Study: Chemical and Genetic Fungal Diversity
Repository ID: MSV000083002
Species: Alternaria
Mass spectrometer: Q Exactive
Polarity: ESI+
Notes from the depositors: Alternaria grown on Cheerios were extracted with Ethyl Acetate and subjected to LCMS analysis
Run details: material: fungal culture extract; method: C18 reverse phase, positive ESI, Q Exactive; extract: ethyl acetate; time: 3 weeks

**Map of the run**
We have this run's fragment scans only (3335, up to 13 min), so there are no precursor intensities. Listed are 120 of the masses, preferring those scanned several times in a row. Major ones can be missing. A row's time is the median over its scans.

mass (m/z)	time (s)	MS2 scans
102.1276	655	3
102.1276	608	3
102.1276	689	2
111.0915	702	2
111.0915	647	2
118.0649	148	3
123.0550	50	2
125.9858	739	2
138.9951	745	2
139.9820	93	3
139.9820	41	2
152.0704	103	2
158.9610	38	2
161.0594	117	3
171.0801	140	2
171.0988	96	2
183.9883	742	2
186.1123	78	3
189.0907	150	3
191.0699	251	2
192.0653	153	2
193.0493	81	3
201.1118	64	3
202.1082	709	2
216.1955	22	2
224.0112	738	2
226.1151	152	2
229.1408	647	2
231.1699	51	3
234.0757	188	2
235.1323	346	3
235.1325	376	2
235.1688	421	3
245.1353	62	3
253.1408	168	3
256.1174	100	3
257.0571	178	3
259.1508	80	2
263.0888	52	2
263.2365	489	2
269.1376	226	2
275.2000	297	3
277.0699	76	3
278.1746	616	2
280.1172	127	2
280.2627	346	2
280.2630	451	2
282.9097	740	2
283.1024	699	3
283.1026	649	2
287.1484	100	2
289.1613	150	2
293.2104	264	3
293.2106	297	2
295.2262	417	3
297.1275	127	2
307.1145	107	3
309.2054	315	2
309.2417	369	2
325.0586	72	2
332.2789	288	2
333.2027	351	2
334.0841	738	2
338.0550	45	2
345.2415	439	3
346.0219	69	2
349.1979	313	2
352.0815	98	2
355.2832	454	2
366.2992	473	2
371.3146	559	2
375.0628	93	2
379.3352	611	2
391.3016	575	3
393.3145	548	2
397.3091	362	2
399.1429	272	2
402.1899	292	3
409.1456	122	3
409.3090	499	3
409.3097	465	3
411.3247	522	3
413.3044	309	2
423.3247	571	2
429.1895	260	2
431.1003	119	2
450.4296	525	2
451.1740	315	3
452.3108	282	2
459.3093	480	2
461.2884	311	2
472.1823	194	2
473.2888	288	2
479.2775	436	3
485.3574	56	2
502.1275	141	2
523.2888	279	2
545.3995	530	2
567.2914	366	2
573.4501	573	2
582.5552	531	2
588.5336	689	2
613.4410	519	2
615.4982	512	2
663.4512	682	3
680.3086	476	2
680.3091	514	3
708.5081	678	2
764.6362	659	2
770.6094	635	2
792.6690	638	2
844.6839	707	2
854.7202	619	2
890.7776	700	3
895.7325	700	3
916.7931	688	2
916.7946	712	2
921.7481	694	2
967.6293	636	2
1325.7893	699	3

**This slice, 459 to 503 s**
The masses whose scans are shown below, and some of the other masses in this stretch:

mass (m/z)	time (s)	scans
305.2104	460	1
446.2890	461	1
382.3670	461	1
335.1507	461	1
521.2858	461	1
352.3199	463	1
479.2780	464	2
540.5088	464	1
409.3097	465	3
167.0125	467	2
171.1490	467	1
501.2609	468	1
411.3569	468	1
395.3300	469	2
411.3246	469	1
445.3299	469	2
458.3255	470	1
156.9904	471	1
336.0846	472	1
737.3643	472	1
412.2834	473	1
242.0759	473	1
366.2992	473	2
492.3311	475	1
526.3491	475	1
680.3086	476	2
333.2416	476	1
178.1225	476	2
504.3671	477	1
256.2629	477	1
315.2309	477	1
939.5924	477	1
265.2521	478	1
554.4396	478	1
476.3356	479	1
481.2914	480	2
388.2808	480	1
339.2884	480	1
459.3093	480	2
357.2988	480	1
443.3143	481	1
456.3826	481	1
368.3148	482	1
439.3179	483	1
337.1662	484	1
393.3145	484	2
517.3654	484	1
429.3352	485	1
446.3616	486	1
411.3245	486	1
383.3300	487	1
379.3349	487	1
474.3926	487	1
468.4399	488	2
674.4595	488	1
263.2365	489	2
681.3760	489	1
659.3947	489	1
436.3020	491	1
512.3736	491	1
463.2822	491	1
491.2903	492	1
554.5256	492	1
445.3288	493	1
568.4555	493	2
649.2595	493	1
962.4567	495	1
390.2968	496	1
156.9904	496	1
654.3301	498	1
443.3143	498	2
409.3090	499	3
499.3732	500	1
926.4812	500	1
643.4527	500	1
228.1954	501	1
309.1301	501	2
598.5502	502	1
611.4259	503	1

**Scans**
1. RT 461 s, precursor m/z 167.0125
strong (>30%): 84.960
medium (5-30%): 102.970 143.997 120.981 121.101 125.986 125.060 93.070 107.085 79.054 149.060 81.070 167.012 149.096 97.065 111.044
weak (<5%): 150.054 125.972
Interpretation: Ion formula probably C11H3O2+. May be an in-source fragment. Much of the strong signal is not assigned to this ion.

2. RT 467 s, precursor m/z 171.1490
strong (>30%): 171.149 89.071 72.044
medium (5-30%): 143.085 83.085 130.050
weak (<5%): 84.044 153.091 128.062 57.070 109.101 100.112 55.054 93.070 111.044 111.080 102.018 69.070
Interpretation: [M+H]+ of C9H18N2O; a weak lead is 3-Cyclohexyl-1,1-dimethylurea, CN(C)C(=O)NC1CCCCC1 or something close to it. (p = 0.55).
Fragment ions:
55.054 = C4H7+
57.070 = C4H9+
72.044 = C3H6NO+
83.085 = C6H11+
84.044 = C4H6NO+
89.071 = C3H9N2O+
93.070 = C7H9+
100.112 = C6H14N+
109.101 = C8H13+
171.149 = precursor
Chance of each structure for C9H18N2O [M+H]+:
3-Cyclohexyl-1,1-dimethylurea, CN(C)C(=O)NC1CCCCC1 (32%)
something else (68%)

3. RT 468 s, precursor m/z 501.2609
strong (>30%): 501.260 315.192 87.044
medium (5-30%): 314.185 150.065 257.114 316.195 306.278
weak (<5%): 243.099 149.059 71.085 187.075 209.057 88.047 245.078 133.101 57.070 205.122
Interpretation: Ion formula probably C30H38NaO5+. Another ion of the same compound would help confirm this. (p = 0.66).
Fragment ions:
71.085 = C5H11+
87.044 = C4H7O2+
149.059 = C9H9O2+
187.075 = C12H11O2+
209.057 = C12H10NaO2+
243.099 = C13H16NaO3+
257.114 = C14H18NaO3+
314.185 = C18H27NaO3+•
315.192 = C18H28NaO3+
501.260 = precursor

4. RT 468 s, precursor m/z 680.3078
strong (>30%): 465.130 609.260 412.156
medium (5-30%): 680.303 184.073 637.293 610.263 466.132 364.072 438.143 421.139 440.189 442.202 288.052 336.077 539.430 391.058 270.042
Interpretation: No annotation.

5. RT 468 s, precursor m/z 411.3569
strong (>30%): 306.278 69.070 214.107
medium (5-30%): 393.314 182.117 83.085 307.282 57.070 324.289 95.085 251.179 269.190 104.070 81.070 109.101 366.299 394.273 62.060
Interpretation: Fragments with one fitting formula: 109.101 C8H13+, 104.070 C4H10NO2+, 95.085 C7H11+, 83.085 C6H11+, 81.070 C6H9+, 69.070 C5H9+, 62.060 C2H8NO+, 57.070 C4H9+.

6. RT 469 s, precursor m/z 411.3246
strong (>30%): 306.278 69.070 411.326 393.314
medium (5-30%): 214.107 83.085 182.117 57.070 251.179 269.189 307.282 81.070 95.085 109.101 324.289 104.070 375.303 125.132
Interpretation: Composition C28H43O2+; not identified further. (p = 0.93). Class: Steroids and steroid derivatives.
Fragment ions:
57.070 = C4H9+
69.070 = C5H9+
81.070 = C6H9+
83.085 = C6H11+
95.085 = C7H11+
109.101 = C8H13+
125.132 = C9H17+
251.179 = C19H23+
269.189 = C19H25O+
375.303 = C28H39+
393.314 = C28H41O+
411.326 = precursor

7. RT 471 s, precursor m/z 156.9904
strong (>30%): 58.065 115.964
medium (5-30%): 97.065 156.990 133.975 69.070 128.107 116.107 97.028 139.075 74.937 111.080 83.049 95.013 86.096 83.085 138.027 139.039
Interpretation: No confident match or formula.

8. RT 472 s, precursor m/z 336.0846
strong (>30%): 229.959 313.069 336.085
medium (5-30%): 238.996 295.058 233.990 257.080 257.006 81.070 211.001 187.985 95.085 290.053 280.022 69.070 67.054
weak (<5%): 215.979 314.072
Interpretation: Fragments with one fitting formula: 95.085 C7H11+, 81.070 C6H9+, 69.070 C5H9+, 67.054 C5H7+.

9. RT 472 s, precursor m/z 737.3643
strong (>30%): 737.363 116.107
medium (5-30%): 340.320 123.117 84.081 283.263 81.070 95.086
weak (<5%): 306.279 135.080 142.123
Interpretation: Fragments with one fitting formula: 142.123 C8H16NO+, 135.080 C9H11O+, 123.117 C9H15+, 116.107 C6H14NO+, 95.086 C7H11+, 84.081 C5H10N+, 81.070 C6H9+.

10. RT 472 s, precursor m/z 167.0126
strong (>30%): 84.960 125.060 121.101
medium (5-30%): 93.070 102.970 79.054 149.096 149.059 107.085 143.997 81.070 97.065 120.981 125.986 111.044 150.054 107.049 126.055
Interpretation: Ion formula probably C11H3O2+. May be an in-source fragment.

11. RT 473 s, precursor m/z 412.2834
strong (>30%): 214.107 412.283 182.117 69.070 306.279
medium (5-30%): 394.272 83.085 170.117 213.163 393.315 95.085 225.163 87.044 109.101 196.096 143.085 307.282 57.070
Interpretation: Ion formula probably C26H38NO3+. (p = 0.90).
Fragment ions:
57.070 = C4H9+
69.070 = C5H9+
83.085 = C6H11+
87.044 = C4H7O2+
95.085 = C7H11+
109.101 = C8H13+
143.085 = C11H11+
170.117 = C9H16NO2+
182.117 = C10H16NO2+
196.096 = C10H14NO3+
213.163 = C16H21+
225.163 = C17H21+
394.272 = C26H36NO2+
412.283 = precursor

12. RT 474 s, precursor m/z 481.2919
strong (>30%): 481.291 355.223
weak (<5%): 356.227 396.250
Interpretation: Likely formula C28H42O5 ([M+Na]+, ion C28H42NaO5+). (p = 0.84). Class: Prenol lipids.
Fragment ions:
355.223 = C21H32NaO3+
481.291 = precursor

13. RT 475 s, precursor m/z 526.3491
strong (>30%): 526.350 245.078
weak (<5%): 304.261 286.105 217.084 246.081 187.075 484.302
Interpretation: Ion formula probably C30H49NNaO5+. (p = 0.61).
Fragment ions:
187.075 = C12H11O2+
217.084 = C11H14NaO3+
245.078 = C12H14NaO4+
286.105 = C14H17NNaO4+
304.261 = C18H35NNaO+
526.350 = precursor

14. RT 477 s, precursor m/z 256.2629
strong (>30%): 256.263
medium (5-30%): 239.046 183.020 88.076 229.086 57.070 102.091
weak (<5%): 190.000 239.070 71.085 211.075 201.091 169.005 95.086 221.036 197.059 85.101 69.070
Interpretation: Ion formula probably C16H34NO+.

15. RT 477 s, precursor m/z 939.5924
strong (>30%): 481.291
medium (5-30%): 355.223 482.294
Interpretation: Elutes with scan 12, and the two masses fit one molecule, C28H42O5, as [M+Na]+ there and [2M+Na]+ here. [2M+Na]+ of C28H42O5; a weak lead is Chaxine B, CC(C)C(C)C=CC(C)C1CCC2C(=CC(=O)OC3(C)CCC(O)CC3=O)C(=O)CCC21C or something close to it. Another ion of the same compound would help confirm this. (p = 0.51).
Fragment ions:
355.223 = C21H32NaO3+
481.291 = C28H42NaO5+

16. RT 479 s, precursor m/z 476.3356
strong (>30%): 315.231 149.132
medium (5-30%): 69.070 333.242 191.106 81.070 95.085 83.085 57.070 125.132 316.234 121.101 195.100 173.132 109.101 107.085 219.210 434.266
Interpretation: Elutes with scan 15, and the two masses fit one molecule, C28H42O5, as [2M+Na]+ there and [M+NH4]+ here. [M+NH4]+ of C28H42O5; a weak lead is Chaxine B, CC(C)C(C)C=CC(C)C1CCC2C(=CC(=O)OC3(C)CCC(O)CC3=O)C(=O)CCC21C or something close to it. (p = 0.51). Class: Prenol lipids.
Fragment ions:
57.070 = C4H9+
69.070 = C5H9+
81.070 = C6H9+
83.085 = C6H11+
95.085 = C7H11+
107.085 = C8H11+
109.101 = C8H13+
121.101 = C9H13+
125.132 = C9H17+
149.132 = C11H17+
173.132 = C13H17+
191.106 = C12H15O2+
219.210 = C16H27+
315.231 = C21H31O2+
333.242 = C21H33O3+
Chance of each structure for C28H42O5 [M+NH4]+:
Chaxine B, CC(C)C(C)C=CC(C)C1CCC2C(=CC(=O)OC3(C)CCC(O)CC3=O)C(=O)CCC21C (41%)
CC(C)C(C)C=CC(C)C1CCC2C(=CC(=O)OC3CCC(C)(O)C(=O)C3)C(=O)CCC21C (6%)
something else (53%)

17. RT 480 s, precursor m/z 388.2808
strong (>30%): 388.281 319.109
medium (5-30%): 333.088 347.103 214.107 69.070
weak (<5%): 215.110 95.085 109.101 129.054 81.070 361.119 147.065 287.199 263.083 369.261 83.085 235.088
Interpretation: Composition C22H39NNaO3+; not identified further. Another ion of the same compound would help confirm this. Much of the strong signal is not assigned to this ion.

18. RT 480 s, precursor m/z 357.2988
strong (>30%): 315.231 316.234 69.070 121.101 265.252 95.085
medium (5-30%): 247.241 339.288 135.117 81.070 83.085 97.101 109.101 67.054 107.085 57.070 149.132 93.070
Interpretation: Composition C21H41O4+; not identified further. (p = 1.00). Class: Glycerolipids.
Fragment ions:
57.070 = C4H9+
67.054 = C5H7+
69.070 = C5H9+
81.070 = C6H9+
83.085 = C6H11+
93.070 = C7H9+
95.085 = C7H11+
97.101 = C7H13+
107.085 = C8H11+
109.101 = C8H13+
121.101 = C9H13+
135.117 = C10H15+
149.132 = C11H17+
247.241 = C18H31+
265.252 = C18H33O+
339.288 = C21H39O3+

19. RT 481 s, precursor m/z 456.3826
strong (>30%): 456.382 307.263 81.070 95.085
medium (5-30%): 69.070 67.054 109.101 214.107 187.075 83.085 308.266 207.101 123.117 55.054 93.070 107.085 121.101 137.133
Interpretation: Ion formula probably C30H50NO2+. (p = 0.78).
Fragment ions:
55.054 = C4H7+
67.054 = C5H7+
69.070 = C5H9+
81.070 = C6H9+
83.085 = C6H11+
93.070 = C7H9+
95.085 = C7H11+
107.085 = C8H11+
109.101 = C8H13+
121.101 = C9H13+
123.117 = C9H15+
137.133 = C10H17+
187.075 = C12H11O2+
307.263 = C20H35O2+
456.382 = precursor

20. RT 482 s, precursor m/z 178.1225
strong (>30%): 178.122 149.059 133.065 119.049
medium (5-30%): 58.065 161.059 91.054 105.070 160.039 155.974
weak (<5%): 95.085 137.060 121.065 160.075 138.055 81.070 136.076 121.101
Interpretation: Ion formula probably C11H16NO+. (p = 0.81).
Fragment ions:
58.065 = C3H8N+
81.070 = C6H9+
91.054 = C7H7+
95.085 = C7H11+
105.070 = C8H9+
119.049 = C8H7O+
121.065 = C8H9O+
121.101 = C9H13+
133.065 = C9H9O+
136.076 = C8H10NO+
178.122 = precursor

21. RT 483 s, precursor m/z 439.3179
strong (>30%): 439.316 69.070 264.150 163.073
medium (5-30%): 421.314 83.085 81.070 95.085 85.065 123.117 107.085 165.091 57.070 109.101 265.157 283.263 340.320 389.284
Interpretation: Fragments with one fitting formula: 165.091 C10H13O2+, 123.117 C9H15+, 109.101 C8H13+, 107.085 C8H11+, 95.085 C7H11+, 85.065 C5H9O+, 83.085 C6H11+, 81.070 C6H9+, 69.070 C5H9+, 57.070 C4H9+.

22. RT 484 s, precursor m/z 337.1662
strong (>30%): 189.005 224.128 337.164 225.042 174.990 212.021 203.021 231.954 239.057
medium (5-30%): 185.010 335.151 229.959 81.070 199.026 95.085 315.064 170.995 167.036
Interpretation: Reads as metal adduct ion. (p = 0.54)

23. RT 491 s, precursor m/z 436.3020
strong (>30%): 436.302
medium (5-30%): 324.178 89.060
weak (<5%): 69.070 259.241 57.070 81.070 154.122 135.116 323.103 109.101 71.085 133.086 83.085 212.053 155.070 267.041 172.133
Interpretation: Fragments with one fitting formula: 172.133 C9H18NO2+, 155.070 C8H11O3+, 154.122 C9H16NO+, 135.116 C10H15+, 133.086 C6H13O3+, 109.101 C8H13+, 89.060 C4H9O2+, 83.085 C6H11+, 81.070 C6H9+, 71.085 C5H11+, 69.070 C5H9+, 57.070 C4H9+. Commonly read as 89.060 (polyethylene glycol unit), though other structures fit.

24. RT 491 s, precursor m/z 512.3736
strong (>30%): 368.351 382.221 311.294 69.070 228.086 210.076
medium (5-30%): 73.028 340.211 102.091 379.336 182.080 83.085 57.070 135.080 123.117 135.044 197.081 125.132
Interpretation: Ion formula probably C32H50NO4+. This scan alone may not settle the call. (p = 0.83).
Fragment ions:
57.070 = C4H9+
69.070 = C5H9+
73.028 = C3H5O2+
83.085 = C6H11+
102.091 = C5H12NO+
123.117 = C9H15+
125.132 = C9H17+
135.044 = C8H7O2+
135.080 = C9H11O+
182.080 = C9H12NO3+
197.081 = C10H13O4+
210.076 = C10H12NO4+
311.294 = C20H39O2+
379.336 = C28H43+
Chance of each structure for C32H49NO4 [M+H]+:
1-(ergostan-3beta-yl)-aspartate, CC(C)C(C)C=CC(C)C1CCC2C3=CC=C4CC(OC(=O)C(N)CC(=O)O)CCC4(C)C3CCC21C (18%)
something else (82%)

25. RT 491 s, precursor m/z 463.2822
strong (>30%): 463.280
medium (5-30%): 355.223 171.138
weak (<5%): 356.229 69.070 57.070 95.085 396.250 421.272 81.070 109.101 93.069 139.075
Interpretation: Likely formula C28H40O4 ([M+Na]+, ion C28H40NaO4+). (p = 0.84).
Fragment ions:
57.070 = C4H9+
69.070 = C5H9+
81.070 = C6H9+
95.085 = C7H11+
171.138 = C10H19O2+
355.223 = C21H32NaO3+
421.272 = C28H37O3+
463.280 = precursor
Chance of each structure for C28H40O4 [M+Na]+:
Jiangxienone, CC(C)C(C)C=CC(C)C1CCC2C(=CC(=O)OC3(C)CCC=CC3=O)C(=O)CCC21C (45%)
CCCCCC=CCC1OC1C=CC(CC=CCCCC(=O)OC)OCc1ccccc1 (5%)
something else (50%)

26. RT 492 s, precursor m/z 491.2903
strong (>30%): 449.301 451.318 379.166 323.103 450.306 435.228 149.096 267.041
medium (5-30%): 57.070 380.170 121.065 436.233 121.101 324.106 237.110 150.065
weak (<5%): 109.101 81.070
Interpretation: Likely formula C28H43O5P ([M+H]+, ion C28H44O5P+). (p = 0.91).
Fragment ions:
57.070 = C4H9+
81.070 = C6H9+
109.101 = C8H13+
121.065 = C8H9O+
121.101 = C9H13+
149.096 = C10H13O+
267.041 = C12H12O5P+
323.103 = C16H20O5P+
379.166 = C20H28O5P+
435.228 = C24H36O5P+

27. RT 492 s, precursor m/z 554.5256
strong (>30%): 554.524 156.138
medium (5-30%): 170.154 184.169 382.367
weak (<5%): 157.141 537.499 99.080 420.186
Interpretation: Tentative formulas, best first: C33H68N3O3+, score 0.62. If right, neutral C33H67N3O3, [M+H]+. Assuming C33H68N3O3+: fragments: 382.367 C24H48NO2+, 184.169 C11H22NO+, 170.154 C10H20NO+, 156.138 C9H18NO+.

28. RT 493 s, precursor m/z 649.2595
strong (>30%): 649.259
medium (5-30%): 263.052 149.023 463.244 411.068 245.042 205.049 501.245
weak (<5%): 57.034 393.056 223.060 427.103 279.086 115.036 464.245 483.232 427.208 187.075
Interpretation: Likely formula C34H42O11 ([M+Na]+, ion C34H42NaO11+). (p = 0.76).
Fragment ions:
57.034 = C3H5O+
115.036 = C3H8NaO3+
149.023 = C8H5O3+
187.075 = C12H11O2+
205.049 = C11H9O4+
223.060 = C11H11O5+
245.042 = C11H10NaO5+
263.052 = C11H12NaO6+
279.086 = C14H15O6+
393.056 = C19H14NaO8+
411.068 = C19H16NaO9+
427.208 = C23H32NaO6+
463.244 = C27H36NaO5+
501.245 = C26H38NaO8+
649.259 = precursor

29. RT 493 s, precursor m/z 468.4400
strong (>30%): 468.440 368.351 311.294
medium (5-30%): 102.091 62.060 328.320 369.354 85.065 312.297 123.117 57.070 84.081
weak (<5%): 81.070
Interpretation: [M+H]+ of C29H57NO3; probably CCCCCCCCCCCCCCCCCC(=O)OCCN1C(C)(C)CC(O)CC1(C)C or a near isomer. (p = 0.71). Class: Fatty Acyls.
Fragment ions:
57.070 = C4H9+
62.060 = C2H8NO+
81.070 = C6H9+
84.081 = C5H10N+
85.065 = C5H9O+
102.091 = C5H12NO+
123.117 = C9H15+
311.294 = C20H39O2+
328.320 = C20H42NO2+
368.351 = C23H46NO2+
468.440 = precursor

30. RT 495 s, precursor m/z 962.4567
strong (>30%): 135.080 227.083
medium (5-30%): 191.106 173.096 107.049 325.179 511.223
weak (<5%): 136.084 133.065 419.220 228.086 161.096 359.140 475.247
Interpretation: Fragments with one fitting formula: 135.080 C9H11O+, 107.049 C7H7O+.

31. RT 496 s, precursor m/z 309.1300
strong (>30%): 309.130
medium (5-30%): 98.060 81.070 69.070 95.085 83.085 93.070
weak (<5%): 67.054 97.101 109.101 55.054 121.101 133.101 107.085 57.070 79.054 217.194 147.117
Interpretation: Likely formula C14H22O6 ([M+Na]+, ion C14H22NaO6+). (p = 0.72).
Fragment ions:
55.054 = C4H7+
57.070 = C4H9+
67.054 = C5H7+
69.070 = C5H9+
79.054 = C6H7+
81.070 = C6H9+
83.085 = C6H11+
93.070 = C7H9+
95.085 = C7H11+
97.101 = C7H13+
107.085 = C8H11+
109.101 = C8H13+
121.101 = C9H13+
133.101 = C10H13+
147.117 = C11H15+
309.130 = precursor

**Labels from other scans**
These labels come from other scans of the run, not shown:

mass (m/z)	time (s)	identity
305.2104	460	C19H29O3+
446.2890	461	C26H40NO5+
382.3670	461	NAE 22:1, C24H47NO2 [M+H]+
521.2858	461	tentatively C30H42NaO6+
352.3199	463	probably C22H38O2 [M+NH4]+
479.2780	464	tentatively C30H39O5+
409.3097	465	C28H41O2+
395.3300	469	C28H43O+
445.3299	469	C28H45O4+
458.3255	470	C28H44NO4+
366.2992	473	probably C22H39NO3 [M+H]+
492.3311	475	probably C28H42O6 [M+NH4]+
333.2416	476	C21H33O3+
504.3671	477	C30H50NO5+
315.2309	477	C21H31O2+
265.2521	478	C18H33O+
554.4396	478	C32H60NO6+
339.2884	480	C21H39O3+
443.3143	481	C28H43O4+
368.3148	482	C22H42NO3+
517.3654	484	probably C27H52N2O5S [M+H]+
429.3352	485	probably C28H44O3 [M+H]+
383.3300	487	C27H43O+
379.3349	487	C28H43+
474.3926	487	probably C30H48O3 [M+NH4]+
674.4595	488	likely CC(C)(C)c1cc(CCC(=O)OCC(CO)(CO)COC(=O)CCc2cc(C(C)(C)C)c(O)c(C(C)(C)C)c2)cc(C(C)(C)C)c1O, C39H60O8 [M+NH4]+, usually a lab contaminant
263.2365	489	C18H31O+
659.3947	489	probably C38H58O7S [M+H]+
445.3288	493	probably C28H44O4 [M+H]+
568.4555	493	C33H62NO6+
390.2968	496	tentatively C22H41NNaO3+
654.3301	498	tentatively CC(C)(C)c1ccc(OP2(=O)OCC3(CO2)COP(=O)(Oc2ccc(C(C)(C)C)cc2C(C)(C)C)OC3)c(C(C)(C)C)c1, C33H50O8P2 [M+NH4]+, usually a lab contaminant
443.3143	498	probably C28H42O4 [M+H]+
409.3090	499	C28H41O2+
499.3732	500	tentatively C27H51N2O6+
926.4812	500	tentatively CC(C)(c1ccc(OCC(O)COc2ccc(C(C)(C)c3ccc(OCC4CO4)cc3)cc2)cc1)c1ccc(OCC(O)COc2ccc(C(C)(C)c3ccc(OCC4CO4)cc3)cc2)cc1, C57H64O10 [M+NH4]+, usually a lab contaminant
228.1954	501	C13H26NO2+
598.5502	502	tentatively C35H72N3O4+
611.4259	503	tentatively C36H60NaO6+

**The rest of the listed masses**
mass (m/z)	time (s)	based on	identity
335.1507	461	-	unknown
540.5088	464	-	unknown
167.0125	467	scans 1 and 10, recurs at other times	tentatively C11H3O2+ (the spectrum may be mixed) (perhaps background, or a peak's tail)
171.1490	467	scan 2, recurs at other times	tentatively 3-Cyclohexyl-1,1-dimethylurea or an isomer, C9H18N2O [M+H]+ (perhaps background, or a peak's tail)
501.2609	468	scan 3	tentatively C30H38NaO5+
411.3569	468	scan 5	unknown
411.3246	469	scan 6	C28H43O2+
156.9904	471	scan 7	unknown
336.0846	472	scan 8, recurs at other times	unknown (perhaps background, or a peak's tail)
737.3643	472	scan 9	unknown
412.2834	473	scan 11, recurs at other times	tentatively C26H38NO3+ (perhaps background, or a peak's tail)
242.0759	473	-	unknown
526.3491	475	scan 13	tentatively C30H49NNaO5+
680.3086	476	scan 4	unknown
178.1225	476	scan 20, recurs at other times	tentatively C11H16NO+ (perhaps background, or a peak's tail)
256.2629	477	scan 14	tentatively C16H34NO+
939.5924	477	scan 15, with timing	probably [2M+Na]+ of the molecule that gives 476.3356 (tentatively Chaxine B or an isomer)
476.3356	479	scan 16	tentatively Chaxine B or an isomer, C28H42O5 [M+NH4]+
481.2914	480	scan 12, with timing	probably [M+Na]+ of the molecule that gives 476.3356 (tentatively Chaxine B or an isomer)
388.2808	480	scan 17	probably C22H39NNaO3+ (the spectrum may be mixed)
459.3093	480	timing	probably [M+H]+ of the molecule that gives 476.3356 (tentatively Chaxine B or an isomer)
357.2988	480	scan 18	C21H41O4+
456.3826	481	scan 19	tentatively C30H50NO2+
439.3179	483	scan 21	unknown
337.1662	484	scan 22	probably a metal adduct ion
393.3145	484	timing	probably [M+H-2H2O]+ of the molecule that gives 429.3352 (C28H44O3)
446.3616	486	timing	probably [M+NH4]+ of the molecule that gives 429.3352 (C28H44O3)
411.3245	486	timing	probably [M+H-H2O]+ of the molecule that gives 429.3352 (C28H44O3)
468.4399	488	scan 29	likely CCCCCCCCCCCCCCCCCC(=O)OCCN1C(C)(C)CC(O)CC1(C)C or an isomer, C29H57NO3 [M+H]+, usually a lab contaminant
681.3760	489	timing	probably [M+Na]+ of the molecule that gives 659.3947 (C38H58O7S)
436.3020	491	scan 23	unknown
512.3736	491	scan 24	tentatively C32H50NO4+
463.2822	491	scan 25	probably C28H40O4 [M+Na]+
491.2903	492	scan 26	probably C28H43O5P [M+H]+
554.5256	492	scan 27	unknown
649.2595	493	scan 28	probably C34H42O11 [M+Na]+
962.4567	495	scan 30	unknown
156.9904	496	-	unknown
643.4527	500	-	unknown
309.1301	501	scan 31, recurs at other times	probably C14H22O6 [M+Na]+ (perhaps background, or a peak's tail)

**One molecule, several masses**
- At 479 s, 4 masses probably come from one molecule, tentatively Chaxine B or an isomer (C28H42O5): 476.3356 [M+NH4]+, 459.3093 [M+H]+, 481.2914 [M+Na]+ and 939.5924 [2M+Na]+.
- At 485 s, 4 masses probably come from one molecule, C28H44O3: 429.3352 [M+H]+, 446.3616 [M+NH4]+, 411.3245 [M+H-H2O]+ and 393.3145 [M+H-2H2O]+.
- At 489 s, 2 masses probably come from one molecule, C38H58O7S: 659.3947 [M+H]+ and 681.3760 [M+Na]+.